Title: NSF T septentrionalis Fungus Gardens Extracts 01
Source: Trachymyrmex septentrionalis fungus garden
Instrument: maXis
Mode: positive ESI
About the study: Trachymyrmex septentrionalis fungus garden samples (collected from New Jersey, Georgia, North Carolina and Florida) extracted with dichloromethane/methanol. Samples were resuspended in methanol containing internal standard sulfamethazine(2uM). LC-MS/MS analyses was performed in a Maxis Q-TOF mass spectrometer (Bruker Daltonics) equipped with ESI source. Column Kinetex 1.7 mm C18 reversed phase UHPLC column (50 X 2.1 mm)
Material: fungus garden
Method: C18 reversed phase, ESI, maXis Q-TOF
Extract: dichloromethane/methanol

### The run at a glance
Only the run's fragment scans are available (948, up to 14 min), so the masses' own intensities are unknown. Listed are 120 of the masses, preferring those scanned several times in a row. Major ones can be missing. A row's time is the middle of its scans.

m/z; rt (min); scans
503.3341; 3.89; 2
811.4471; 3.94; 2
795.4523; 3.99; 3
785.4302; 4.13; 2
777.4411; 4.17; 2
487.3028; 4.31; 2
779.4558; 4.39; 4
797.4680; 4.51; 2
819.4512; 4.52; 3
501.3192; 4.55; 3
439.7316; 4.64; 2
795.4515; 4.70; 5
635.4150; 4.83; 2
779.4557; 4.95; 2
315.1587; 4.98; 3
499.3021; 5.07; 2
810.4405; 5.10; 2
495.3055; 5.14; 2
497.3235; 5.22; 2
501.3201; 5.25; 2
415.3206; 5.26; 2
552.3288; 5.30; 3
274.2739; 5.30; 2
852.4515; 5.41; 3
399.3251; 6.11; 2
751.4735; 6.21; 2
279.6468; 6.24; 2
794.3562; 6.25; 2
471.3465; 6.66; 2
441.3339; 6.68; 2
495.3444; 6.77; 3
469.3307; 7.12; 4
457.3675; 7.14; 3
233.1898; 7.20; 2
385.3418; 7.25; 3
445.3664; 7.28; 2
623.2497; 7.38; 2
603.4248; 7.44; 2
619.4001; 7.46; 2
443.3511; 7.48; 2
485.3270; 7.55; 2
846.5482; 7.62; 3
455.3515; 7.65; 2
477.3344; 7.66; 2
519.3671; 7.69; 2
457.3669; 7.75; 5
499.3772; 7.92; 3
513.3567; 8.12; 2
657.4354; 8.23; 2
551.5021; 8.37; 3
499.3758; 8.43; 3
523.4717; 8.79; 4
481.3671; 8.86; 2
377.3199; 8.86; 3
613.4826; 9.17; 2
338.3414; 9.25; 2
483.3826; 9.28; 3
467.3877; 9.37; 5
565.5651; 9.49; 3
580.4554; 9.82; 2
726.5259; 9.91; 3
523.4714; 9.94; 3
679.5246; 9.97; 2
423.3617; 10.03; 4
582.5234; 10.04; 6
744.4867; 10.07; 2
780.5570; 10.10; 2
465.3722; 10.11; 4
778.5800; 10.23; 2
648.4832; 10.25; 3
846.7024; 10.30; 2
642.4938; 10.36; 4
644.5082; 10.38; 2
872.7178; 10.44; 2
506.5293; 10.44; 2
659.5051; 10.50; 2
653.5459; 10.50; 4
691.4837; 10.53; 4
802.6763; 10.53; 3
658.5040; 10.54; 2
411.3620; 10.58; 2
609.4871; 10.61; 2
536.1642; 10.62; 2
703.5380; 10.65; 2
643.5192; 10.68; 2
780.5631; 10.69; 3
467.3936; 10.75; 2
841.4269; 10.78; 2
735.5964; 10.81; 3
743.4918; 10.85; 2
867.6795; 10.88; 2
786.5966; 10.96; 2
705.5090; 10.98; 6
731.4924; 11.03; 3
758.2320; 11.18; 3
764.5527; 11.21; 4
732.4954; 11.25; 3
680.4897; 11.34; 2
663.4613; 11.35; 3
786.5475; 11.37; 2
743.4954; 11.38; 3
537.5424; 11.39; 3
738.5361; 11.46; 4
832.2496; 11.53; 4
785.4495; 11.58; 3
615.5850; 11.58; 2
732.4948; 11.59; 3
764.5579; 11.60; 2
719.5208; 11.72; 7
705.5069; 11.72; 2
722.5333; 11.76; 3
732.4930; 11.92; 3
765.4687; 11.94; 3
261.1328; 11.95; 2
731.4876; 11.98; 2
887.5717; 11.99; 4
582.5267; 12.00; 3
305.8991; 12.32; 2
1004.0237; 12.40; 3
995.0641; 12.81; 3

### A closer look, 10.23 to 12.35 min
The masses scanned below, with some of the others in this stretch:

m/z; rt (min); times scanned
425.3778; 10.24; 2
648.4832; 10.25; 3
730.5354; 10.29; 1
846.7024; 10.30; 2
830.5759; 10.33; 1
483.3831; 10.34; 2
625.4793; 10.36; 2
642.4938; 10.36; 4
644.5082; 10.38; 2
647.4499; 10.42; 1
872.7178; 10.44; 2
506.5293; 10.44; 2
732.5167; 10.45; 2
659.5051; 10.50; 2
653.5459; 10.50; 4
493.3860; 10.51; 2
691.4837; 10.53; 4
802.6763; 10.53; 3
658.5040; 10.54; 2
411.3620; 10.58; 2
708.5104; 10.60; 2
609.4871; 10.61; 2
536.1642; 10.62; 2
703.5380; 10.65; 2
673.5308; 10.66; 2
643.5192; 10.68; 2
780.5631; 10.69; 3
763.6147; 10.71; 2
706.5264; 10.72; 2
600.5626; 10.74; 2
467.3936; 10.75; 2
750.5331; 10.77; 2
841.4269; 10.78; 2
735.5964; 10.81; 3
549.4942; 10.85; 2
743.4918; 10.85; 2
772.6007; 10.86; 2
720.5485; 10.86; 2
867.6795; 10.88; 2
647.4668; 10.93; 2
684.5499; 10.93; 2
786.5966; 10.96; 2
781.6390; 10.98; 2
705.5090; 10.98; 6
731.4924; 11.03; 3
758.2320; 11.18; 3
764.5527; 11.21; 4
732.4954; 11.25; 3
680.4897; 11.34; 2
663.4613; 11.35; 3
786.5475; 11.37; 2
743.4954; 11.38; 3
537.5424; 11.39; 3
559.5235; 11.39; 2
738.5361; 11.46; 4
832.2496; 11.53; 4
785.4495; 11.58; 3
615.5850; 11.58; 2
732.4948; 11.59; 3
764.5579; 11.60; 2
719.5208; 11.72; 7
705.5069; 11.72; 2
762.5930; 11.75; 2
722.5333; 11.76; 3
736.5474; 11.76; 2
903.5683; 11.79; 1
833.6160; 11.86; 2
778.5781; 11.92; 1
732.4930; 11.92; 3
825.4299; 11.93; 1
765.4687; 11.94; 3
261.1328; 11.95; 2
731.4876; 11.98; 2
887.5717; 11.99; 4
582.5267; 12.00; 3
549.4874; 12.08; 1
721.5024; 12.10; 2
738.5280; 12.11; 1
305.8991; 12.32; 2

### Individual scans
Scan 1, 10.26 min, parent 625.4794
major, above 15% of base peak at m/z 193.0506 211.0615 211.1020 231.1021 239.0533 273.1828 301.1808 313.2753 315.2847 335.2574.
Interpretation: Best ion formula, uncertain: C40H65O5+. A better scan would help confirm this.

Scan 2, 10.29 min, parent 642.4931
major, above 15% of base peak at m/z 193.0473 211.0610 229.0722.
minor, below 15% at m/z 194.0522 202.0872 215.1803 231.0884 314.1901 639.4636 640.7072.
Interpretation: Best ion formula, uncertain: C36H68NO8+. The call may need more than this one scan.

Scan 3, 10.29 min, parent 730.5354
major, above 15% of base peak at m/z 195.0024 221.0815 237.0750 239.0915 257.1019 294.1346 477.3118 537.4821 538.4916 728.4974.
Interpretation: Best ion formula, uncertain: C40H77NO8P+. A better scan would help confirm this.

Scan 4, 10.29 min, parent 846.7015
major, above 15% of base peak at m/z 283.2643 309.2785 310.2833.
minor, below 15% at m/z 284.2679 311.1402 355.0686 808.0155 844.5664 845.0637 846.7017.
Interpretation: Best ion formula, uncertain: C48H96NO10+. A better scan would help confirm this.

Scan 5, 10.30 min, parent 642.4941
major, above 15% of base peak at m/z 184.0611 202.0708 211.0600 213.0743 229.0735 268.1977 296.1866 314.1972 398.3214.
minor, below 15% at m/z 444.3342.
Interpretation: Best ion formula, uncertain: C36H68NO8+. Another ion of the same compound would help confirm this. (p = 0.58).
Peak assignments: 184.0611 C8H10NO4+; 202.0708 C8H12NO5+; 211.0600 C10H11O5+; 229.0735 C13H11NO3+•; 296.1866 C16H26NO4+; 314.1972 C16H28NO5+

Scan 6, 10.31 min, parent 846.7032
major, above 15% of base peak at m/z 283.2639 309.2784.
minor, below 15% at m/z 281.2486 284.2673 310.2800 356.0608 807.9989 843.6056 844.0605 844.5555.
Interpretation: C48H96NO10+; most likely C48H92O10 as [M+NH4]+. No structure assigned. (p = 0.88). Likely class: Glycerolipids.
Peak assignments: 283.2639 C18H35O2+; 309.2784 C20H37O2+
Possible structures for C48H92O10 [M+NH4]+ (probability): 0.22 CCCCCCCCC=CCCCCCCCC(=O)OCCOCCOCCOCCOCCOCCOCCOC(=O)CCCCCCCCCCCCCCC (in silico); 0.78 not listed

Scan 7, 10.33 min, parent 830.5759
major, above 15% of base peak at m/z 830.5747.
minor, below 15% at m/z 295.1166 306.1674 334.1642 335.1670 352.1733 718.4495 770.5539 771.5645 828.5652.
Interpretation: Mass differences fit C2H4O2 to 770.5539.

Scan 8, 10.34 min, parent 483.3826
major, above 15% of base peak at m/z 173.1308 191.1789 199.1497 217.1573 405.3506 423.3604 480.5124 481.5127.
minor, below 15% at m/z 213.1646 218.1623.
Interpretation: Best ion formula, uncertain: C32H51O3+. A better scan would help confirm this.

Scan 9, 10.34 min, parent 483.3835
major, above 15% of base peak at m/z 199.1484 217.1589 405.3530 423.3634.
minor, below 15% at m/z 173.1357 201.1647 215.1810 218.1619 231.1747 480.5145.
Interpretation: C32H51O3+; most likely C32H50O3 as [M+H]+. No structure assigned. (p = 0.84).
Peak assignments: 199.1484 C15H19+; 217.1589 C15H21O+; 231.1747 C16H23O+; 405.3530 C30H45+ (C2H6O3 lost); 423.3634 C30H47O+ (C2H4O2 lost)

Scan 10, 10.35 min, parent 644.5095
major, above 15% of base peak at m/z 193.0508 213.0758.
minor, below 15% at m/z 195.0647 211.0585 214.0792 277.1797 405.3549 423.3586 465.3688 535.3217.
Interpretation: Best ion formula, uncertain: C36H70NO8+. A better scan would help confirm this. (p = 0.69).
Peak assignments: 195.0647 C10H11O4+; 213.0758 C10H13O5+; 277.1797 C17H25O3+

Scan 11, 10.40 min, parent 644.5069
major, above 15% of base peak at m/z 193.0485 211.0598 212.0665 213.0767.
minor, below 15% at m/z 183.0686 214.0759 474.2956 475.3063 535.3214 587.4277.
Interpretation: Tentatively the lipid HexCer 30:1;O2 (C36H69NO8, [M+H]+). A better scan would help confirm this. (p = 0.62).
Peak assignments: 183.0686 C12H9NO+•; 193.0485 C10H9O4+; 211.0598 C10H11O5+

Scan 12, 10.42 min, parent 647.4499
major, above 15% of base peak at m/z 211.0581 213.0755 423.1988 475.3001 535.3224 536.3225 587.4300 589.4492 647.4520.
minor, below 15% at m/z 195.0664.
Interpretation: Best ion formula, uncertain: C36H64NaO8+. A better scan would help confirm this. (p = 0.71).
Peak assignments: 211.0581 C8H12NaO5+; 213.0755 C10H13O5+; 423.1988 C20H32NaO8+; 535.3224 C28H48NaO8+; 647.4520 precursor

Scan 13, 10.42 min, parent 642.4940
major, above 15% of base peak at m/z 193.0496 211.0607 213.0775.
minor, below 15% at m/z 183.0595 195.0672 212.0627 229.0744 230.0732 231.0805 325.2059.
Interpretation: Best ion formula, uncertain: C36H68NO8+. Another ion of the same compound would help confirm this. (p = 0.82).
Peak assignments: 193.0496 C10H9O4+; 211.0607 C10H11O5+; 213.0775 C13H11NO2+•; 231.0805 C17H11O+

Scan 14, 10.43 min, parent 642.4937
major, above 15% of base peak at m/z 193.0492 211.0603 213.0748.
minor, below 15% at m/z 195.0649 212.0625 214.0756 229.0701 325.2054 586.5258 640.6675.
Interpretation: Best ion formula, uncertain: C36H68NO8+. (p = 0.54).
Peak assignments: 193.0492 C10H9O4+; 195.0649 C10H11O4+; 211.0603 C10H11O5+; 213.0748 C10H13O5+; 229.0701 C10H13O6+

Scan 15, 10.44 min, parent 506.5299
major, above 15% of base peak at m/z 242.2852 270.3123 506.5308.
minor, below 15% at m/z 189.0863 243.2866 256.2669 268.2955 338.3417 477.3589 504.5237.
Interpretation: Best ion formula, uncertain: C34H68NO+.

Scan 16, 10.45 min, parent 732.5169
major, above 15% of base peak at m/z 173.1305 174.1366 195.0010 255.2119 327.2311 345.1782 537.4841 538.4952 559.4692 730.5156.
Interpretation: The ion is C46H70NO6+. A better scan would help confirm this.

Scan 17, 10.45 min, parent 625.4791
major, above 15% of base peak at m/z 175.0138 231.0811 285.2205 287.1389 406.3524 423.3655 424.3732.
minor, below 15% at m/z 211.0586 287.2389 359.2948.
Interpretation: Best ion formula, uncertain: C40H65O5+. A better scan would help confirm this.

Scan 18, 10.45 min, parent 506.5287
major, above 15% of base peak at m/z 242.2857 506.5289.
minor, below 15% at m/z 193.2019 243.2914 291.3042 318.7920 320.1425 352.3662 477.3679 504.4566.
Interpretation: Best ion formula, uncertain: C34H68NO+. A better scan would help confirm this.

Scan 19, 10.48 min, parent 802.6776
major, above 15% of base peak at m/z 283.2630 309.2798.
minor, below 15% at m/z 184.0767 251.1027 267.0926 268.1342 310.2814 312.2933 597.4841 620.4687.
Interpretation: Best ion formula, uncertain: C46H92NO9+. (p = 0.71).
Peak assignments: 268.1342 C17H18NO2+; 283.2630 C18H35O2+; 309.2798 C20H37O2+
Possible structures for C46H88O9 [M+NH4]+ (probability): 0.19 CCCCCCCCC=CCCCCCCCC(=O)OCCOCCOCCOCCOCCOCCOC(=O)CCCCCCCCCCCCCCC (in silico); 0.81 not listed

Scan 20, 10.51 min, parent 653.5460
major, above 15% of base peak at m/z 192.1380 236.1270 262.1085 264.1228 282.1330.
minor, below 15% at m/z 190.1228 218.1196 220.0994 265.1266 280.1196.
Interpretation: Best ion formula, uncertain: C38H73N2O6+. Another ion of the same compound would help confirm this. (p = 0.72).
Peak assignments: 190.1228 C12H16NO+; 192.1380 C12H18NO+; 236.1270 C13H18NO3+; 264.1228 C14H18NO4+; 282.1330 C14H20NO5+

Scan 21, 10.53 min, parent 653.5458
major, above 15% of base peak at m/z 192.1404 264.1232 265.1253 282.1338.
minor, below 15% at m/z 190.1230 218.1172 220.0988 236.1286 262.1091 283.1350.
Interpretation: Best ion formula, uncertain: C38H73N2O6+. Another ion of the same compound would help confirm this. (p = 0.71).
Peak assignments: 190.1230 C12H16NO+; 218.1172 C13H16NO2+; 236.1286 C13H18NO3+; 264.1232 C14H18NO4+; 282.1338 C14H20NO5+

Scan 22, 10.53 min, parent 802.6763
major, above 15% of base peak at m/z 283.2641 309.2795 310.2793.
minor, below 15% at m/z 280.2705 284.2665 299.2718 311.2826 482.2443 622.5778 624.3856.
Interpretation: Best ion formula, uncertain: C46H92NO9+. (p = 0.71).
Peak assignments: 283.2641 C18H35O2+; 299.2718 C22H35+; 309.2795 C20H37O2+; 622.5778 C39H76NO4+
Possible structures for C46H88O9 [M+NH4]+ (probability): 0.19 CCCCCCCCC=CCCCCCCCC(=O)OCCOCCOCCOCCOCCOCCOC(=O)CCCCCCCCCCCCCCC (in silico); 0.81 not listed

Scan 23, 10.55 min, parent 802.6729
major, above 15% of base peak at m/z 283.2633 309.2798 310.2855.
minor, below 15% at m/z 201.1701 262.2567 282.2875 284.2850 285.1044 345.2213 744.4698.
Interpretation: Best ion formula, uncertain: C46H92NO9+. A better scan would help confirm this. (p = 0.69).
Peak assignments: 283.2633 C18H35O2+; 309.2798 C20H37O2+; 345.2213 C25H29O+
Possible structures for C46H88O9 [M+NH4]+ (probability): 0.12 CCCCCCCCC=CCCCCCCCC(=O)OCCOCCOCCOCCOCCOCCOC(=O)CCCCCCCCCCCCCCC (in silico); 0.88 not listed

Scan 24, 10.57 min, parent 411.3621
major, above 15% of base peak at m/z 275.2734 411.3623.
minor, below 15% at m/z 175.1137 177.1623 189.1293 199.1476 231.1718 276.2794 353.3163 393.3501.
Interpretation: Best ion formula, uncertain: C29H47O+.

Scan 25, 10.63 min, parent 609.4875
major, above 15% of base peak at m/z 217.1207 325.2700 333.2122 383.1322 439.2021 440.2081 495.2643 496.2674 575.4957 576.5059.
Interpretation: Best ion formula, uncertain: C40H65O4+. A better scan would help confirm this. Much of the strong signal is not assigned to this ion.

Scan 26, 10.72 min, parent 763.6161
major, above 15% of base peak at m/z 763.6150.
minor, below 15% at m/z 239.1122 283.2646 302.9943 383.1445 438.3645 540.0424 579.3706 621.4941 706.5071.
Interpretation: Best ion formula, uncertain: C45H83N2O7+. Another ion of the same compound would help confirm this.

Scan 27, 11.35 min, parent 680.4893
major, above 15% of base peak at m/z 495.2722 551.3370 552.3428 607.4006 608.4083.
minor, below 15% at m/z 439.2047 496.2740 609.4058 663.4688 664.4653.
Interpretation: Ranked ion formulas (unconfirmed): C42H66NO6+, score 0.20.

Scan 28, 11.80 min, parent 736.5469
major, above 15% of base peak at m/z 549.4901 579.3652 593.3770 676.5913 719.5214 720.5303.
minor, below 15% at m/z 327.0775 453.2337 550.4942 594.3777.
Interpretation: Mass differences fit NH3 to 719.5214. Ranked ion formulas (unconfirmed): C41H74N3O8+, score 0.48.

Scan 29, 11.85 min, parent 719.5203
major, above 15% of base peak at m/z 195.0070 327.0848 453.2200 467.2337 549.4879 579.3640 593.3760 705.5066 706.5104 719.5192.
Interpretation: Tentatively CCCCCCC=CCCCCCCCCCC(=O)OC(COC(=O)CCCCCCCCCCCCCCC)COP(=O)(O)OCCO or a related isomer (C39H75O9P, [M+H]+). A better scan would help confirm this. (p = 0.58).
Peak assignments: 549.4879 C35H65O4+; 579.3640 C29H56O9P+; 705.5066 C38H74O9P+ (CH2 lost); 719.5192 precursor

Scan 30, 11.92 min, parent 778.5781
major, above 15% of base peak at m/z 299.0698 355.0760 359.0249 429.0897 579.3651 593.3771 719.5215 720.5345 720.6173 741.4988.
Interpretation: Best ion formula, uncertain: C45H81NO7P+. A better scan would help confirm this.

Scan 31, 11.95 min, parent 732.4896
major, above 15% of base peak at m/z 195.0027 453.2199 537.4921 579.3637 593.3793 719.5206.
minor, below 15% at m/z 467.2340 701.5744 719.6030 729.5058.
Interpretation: Best ion formula, uncertain: C37H73NaO10P+. What was isolated is the M+1 isotope of that ion. (p = 0.58)

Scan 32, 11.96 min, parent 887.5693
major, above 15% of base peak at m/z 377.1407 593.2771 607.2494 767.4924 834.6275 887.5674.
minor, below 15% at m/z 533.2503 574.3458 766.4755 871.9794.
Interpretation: Best ion formula, uncertain: C55H75N4O6+. A better scan would help confirm this. (p = 0.72).
Peak assignments: 533.2503 C30H35N3O6+•; 574.3458 C40H46O3+•; 593.2771 C35H37N4O5+; 766.4755 C47H64N3O6+; 767.4924 C50H63N4O3+; 887.5674 precursor

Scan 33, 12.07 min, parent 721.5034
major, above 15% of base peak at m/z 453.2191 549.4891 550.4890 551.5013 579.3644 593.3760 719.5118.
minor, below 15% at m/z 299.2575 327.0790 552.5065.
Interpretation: C38H74O10P+; most likely C38H73O10P as [M+H]+. No structure assigned. A better scan would help confirm this. (p = 0.91).
Peak assignments: 299.2575 C18H35O3+; 549.4891 C35H65O4+; 551.5013 C35H67O4+; 579.3644 C29H56O9P+

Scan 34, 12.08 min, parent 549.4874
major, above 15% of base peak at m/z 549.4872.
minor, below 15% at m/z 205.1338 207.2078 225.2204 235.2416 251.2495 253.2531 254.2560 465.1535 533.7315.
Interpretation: Best ion formula, uncertain: C35H65O4+.

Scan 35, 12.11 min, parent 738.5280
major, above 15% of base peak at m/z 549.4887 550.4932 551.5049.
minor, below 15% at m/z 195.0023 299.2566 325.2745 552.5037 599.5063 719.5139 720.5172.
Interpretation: Elutes with scan 33, and the two masses fit one molecule, C38H73O10P, as [M+H]+ there and [M+NH4]+ here. That would make the ion C38H77NO10P+.
Peak assignments: 299.2566 C18H35O3+; 549.4887 C35H65O4+; 551.5049 C35H67O4+; 720.5172 C38H75NO9P+ (H2O lost)

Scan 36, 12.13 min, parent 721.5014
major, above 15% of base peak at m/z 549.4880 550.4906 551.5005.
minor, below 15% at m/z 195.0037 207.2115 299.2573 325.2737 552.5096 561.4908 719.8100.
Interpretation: C38H74O10P+; most likely C38H73O10P as [M+H]+. No structure assigned. (p = 0.96).
Peak assignments: 299.2573 C18H35O3+; 325.2737 C20H37O3+; 549.4880 C35H65O4+; 551.5005 C35H67O4+

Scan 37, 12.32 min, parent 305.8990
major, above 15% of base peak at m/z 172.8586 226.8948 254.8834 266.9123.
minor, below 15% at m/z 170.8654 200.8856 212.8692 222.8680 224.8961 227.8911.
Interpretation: Reads as inorganic or metal-containing ion. (p = 0.65)

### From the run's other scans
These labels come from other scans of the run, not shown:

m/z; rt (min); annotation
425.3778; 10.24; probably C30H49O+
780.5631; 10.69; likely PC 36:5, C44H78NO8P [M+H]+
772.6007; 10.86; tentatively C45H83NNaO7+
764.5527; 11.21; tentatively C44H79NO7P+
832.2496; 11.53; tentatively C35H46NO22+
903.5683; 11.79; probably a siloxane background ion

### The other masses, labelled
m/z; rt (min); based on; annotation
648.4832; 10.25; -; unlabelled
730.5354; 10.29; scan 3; tentatively C40H77NO8P+
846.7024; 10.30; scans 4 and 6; probably C48H92O10 [M+NH4]+
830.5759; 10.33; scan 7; unlabelled
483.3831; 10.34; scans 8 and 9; probably C32H50O3 [M+H]+
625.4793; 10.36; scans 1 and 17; tentatively C40H65O5+
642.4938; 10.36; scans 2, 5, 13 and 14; tentatively C36H68NO8+
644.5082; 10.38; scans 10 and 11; tentatively HexCer 30:1;O2, C36H69NO8 [M+H]+
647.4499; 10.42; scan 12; tentatively C36H64NaO8+
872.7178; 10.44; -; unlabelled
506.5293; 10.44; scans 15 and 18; tentatively C34H68NO+
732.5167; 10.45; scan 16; probably C46H70NO6+
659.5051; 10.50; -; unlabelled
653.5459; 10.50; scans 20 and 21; tentatively C38H73N2O6+
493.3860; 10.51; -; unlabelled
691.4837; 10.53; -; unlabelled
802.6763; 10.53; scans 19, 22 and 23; tentatively C46H92NO9+
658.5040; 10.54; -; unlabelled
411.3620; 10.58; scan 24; tentatively C29H47O+
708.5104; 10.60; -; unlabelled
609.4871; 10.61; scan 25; tentatively C40H65O4+ (the spectrum may be mixed)
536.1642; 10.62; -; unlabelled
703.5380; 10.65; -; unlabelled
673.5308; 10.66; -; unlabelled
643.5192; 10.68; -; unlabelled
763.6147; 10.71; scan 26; tentatively C45H83N2O7+
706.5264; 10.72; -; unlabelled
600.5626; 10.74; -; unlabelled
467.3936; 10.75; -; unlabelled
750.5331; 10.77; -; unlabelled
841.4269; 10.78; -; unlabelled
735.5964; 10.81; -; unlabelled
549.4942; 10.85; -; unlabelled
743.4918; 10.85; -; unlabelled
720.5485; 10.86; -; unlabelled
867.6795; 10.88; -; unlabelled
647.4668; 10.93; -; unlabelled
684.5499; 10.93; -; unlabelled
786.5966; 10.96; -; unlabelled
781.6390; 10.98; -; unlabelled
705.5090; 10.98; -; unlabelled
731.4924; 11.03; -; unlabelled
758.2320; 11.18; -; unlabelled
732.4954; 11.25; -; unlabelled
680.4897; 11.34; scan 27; unlabelled
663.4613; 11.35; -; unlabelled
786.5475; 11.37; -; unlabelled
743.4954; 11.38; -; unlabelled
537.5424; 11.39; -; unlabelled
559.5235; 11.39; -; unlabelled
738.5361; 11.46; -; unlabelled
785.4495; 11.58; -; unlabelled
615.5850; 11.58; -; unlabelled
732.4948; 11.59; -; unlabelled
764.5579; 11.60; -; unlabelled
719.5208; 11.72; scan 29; tentatively CCCCCCC=CCCCCCCCCCC(=O)OC(COC(=O)CCCCCCCCCCCCCCC)COP(=O)(O)OCCO or an isomer, C39H75O9P [M+H]+
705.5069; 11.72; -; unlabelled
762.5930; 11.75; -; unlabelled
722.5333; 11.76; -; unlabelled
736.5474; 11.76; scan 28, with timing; probably [M+NH4]+ of the molecule that gives 719.5208 (C39H75O9P)
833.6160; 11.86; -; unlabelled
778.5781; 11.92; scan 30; tentatively C45H81NO7P+
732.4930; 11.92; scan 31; perhaps an isotope peak of C37H73NaO10P+
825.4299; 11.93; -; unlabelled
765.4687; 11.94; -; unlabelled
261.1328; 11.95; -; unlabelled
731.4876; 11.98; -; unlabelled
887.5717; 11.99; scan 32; tentatively C55H75N4O6+
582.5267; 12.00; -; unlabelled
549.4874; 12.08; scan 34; tentatively C35H65O4+
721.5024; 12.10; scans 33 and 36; probably C38H73O10P [M+H]+
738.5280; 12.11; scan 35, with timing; probably [M+NH4]+ of the molecule that gives 721.5024 (C38H73O10P)
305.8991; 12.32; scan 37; probably an inorganic or metal-containing ion

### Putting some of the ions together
- At 11.72 min, 2 masses probably come from one molecule, tentatively CCCCCCC=CCCCCCCCCCC(=O)OC(COC(=O)CCCCCCCCCCCCCCC)COP(=O)(O)OCCO or an isomer (C39H75O9P): 719.5208 [M+H]+ and 736.5474 [M+NH4]+.
- At 12.10 min, 2 masses probably come from one molecule, C38H73O10P: 721.5024 [M+H]+ and 738.5280 [M+NH4]+.